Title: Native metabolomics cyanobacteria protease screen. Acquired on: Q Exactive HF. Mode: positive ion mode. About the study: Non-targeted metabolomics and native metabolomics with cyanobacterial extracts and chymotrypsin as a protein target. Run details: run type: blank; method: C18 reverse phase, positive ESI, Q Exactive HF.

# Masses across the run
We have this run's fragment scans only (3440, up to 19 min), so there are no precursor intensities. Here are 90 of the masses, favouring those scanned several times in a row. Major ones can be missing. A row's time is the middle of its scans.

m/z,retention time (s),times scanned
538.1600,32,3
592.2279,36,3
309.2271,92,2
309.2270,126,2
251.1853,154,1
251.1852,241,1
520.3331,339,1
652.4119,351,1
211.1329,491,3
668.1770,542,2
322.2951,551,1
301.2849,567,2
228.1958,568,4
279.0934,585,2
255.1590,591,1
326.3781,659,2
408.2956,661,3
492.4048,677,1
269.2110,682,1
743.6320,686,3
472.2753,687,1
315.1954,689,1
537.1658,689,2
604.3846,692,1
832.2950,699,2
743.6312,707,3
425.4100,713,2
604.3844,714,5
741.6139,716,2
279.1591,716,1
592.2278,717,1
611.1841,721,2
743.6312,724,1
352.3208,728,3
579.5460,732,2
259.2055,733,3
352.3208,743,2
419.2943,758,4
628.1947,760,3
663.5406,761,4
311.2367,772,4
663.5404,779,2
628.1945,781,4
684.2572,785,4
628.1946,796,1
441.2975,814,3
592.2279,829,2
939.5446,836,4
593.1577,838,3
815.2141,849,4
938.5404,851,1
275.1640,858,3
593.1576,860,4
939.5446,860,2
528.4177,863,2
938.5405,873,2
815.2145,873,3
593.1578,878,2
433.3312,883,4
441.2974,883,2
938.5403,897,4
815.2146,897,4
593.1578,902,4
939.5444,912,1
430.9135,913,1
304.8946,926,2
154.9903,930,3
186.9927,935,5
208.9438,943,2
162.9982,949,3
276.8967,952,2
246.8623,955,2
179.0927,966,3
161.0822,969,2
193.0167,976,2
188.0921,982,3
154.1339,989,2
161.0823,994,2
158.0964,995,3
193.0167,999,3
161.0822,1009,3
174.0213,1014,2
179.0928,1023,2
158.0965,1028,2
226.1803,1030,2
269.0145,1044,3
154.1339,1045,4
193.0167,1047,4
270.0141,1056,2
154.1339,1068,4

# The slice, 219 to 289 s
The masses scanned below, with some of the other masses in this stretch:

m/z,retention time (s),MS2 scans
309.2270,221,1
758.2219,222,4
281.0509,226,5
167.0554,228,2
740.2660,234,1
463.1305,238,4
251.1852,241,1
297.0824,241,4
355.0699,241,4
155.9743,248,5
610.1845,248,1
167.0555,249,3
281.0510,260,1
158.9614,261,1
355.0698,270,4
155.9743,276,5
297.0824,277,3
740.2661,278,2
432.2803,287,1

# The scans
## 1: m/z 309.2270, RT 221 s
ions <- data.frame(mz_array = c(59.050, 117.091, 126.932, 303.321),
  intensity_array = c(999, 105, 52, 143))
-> Likely PPG (5), CC(O)COC(C)COC(C)COC(C)COC(C)CO (C15H32O6, [M+H]+). Class: Organooxygen compounds.
Fragment ions: 59.050 C3H7O+; 117.091 C6H13O2+
Chance of each structure for C15H32O6 [M+H]+: PPG (5), CC(O)COC(C)COC(C)COC(C)COC(C)CO, p=0.77; CC(O)COC(C)COCC(C)OCC(C)OCC(C)O, p=0.08; not listed, p=0.15

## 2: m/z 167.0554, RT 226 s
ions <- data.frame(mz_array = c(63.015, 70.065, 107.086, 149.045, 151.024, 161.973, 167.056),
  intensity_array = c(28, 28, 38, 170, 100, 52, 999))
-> Mass differences fit H2O to 149.045. Formula: undetermined. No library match.

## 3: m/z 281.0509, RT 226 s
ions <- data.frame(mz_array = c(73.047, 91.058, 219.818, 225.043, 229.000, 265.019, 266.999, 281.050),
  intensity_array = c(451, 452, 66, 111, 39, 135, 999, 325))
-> Reads as siloxane background ion.

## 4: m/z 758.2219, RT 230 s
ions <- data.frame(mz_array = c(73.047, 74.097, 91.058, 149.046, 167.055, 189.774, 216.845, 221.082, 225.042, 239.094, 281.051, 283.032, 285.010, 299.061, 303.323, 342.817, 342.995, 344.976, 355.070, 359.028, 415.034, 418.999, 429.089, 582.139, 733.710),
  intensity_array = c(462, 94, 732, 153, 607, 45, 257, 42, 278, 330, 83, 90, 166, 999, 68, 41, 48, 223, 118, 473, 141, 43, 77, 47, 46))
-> Reads as siloxane background ion.

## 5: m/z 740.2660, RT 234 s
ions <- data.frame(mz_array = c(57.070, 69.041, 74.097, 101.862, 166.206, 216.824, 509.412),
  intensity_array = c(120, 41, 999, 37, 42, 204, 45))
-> By mass alone: 74.097 C4H12N+, 57.070 C4H9+. Formula: undetermined. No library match.

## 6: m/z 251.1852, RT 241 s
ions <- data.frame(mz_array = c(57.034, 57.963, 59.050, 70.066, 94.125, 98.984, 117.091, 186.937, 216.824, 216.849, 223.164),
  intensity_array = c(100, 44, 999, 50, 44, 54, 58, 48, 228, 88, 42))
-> Ion formula probably C12H27O5+. The call may need more than this one scan.
Fragment ions: 57.034 C3H5O+; 59.050 C3H7O+; 117.091 C6H13O2+
Chance of each structure for C12H26O5 [M+H]+: Tetrapropylene glycol, CC(O)COC(C)COC(C)COC(C)CO, p=0.21; not listed, p=0.79

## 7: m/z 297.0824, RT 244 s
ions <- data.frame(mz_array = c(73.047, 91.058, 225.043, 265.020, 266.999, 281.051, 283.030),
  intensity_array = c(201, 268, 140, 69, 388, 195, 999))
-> Likely iron adduct ion: FeC10H25O4S+.

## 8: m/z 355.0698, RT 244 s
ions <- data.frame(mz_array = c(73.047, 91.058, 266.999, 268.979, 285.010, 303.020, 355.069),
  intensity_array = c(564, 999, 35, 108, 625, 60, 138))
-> Reads as siloxane background ion.

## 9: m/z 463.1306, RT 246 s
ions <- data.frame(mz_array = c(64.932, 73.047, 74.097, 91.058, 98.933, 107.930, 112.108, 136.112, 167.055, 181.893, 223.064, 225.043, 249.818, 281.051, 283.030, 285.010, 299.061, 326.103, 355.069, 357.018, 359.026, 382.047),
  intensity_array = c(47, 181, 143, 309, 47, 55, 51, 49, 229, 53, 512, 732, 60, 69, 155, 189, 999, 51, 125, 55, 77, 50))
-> Reads as siloxane background ion.

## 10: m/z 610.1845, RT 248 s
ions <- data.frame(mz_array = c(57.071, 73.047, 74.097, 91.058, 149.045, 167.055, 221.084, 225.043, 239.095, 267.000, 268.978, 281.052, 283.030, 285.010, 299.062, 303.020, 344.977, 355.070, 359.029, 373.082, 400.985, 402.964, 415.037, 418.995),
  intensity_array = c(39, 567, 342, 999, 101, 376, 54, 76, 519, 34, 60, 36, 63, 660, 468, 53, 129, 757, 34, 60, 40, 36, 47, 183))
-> Reads as siloxane background ion.

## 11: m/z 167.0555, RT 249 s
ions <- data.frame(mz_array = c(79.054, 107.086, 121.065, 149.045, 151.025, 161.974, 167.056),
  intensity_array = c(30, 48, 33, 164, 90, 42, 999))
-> C5H11O6+; most likely C5H10O6 as [M+H]+. No structure assigned.
Fragment ions: 149.045 C5H9O5+; 151.025 C4H7O6+; 167.056 C5H11O6+ (precursor)
Chance of each structure for C5H10O6 [M+H]+: Xylonic acid, O=C(O)C(O)C(O)C(O)CO, p=0.13; not listed, p=0.87

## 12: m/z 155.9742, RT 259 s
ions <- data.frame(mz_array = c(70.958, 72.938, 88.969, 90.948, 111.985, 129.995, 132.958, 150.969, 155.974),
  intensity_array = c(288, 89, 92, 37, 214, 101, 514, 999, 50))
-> Reads as inorganic or metal-containing ion.

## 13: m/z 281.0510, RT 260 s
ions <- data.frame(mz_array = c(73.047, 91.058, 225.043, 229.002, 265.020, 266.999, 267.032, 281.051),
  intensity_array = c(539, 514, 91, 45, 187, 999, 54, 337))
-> Reads as siloxane background ion.

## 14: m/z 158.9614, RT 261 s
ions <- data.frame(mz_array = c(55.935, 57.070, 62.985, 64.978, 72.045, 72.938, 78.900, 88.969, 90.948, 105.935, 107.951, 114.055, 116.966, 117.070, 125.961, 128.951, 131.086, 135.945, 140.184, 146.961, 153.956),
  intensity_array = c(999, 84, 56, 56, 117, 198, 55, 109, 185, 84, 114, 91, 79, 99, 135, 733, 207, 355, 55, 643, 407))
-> Reads as salt cluster ion.

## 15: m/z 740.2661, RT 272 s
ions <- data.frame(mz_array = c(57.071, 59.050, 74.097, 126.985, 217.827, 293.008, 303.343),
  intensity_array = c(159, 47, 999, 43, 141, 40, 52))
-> By mass alone: 74.097 C4H12N+, 57.071 C4H9+. Formula: undetermined. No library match.

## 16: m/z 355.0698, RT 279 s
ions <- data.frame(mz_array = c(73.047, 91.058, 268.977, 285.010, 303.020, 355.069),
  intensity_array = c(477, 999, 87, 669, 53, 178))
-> Reads as siloxane background ion.

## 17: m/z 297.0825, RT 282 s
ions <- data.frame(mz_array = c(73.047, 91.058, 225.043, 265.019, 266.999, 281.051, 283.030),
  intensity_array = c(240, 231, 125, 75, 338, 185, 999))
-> Likely iron adduct ion: FeC10H25O4S+.

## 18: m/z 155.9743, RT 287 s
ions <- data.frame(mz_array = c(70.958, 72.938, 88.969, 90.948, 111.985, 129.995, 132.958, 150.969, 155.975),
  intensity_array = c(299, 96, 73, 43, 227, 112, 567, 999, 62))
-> Reads as inorganic or metal-containing ion.

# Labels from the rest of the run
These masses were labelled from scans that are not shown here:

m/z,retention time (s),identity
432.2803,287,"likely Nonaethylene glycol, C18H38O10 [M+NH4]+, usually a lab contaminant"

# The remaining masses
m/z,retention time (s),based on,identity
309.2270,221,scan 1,"likely PPG (5), C15H32O6 [M+H]+, usually a lab contaminant"
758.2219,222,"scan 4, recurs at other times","probably a siloxane background ion (perhaps background, or a peak's tail)"
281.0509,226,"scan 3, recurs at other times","probably a siloxane background ion (perhaps background, or a peak's tail)"
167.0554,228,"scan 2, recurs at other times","unassigned (perhaps background, or a peak's tail)"
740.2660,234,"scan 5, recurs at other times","unassigned (perhaps background, or a peak's tail)"
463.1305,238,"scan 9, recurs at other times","probably a siloxane background ion (perhaps background, or a peak's tail)"
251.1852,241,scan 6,tentatively C12H27O5+
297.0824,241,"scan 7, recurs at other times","probably an iron adduct ion (perhaps background, or a peak's tail)"
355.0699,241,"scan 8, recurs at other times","probably a siloxane background ion (perhaps background, or a peak's tail)"
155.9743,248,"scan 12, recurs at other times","probably an inorganic or metal-containing ion (perhaps background, or a peak's tail)"
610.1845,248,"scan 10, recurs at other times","probably a siloxane background ion (perhaps background, or a peak's tail)"
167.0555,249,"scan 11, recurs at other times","probably C5H10O6 [M+H]+ (perhaps background, or a peak's tail)"
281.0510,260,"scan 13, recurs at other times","probably a siloxane background ion (perhaps background, or a peak's tail)"
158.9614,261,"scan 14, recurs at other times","probably a salt cluster ion (perhaps background, or a peak's tail)"
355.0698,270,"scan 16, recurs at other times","probably a siloxane background ion (perhaps background, or a peak's tail)"
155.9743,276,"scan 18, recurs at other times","probably an inorganic or metal-containing ion (perhaps background, or a peak's tail)"
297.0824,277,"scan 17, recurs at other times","probably an iron adduct ion (perhaps background, or a peak's tail)"
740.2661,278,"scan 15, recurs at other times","unassigned (perhaps background, or a peak's tail)"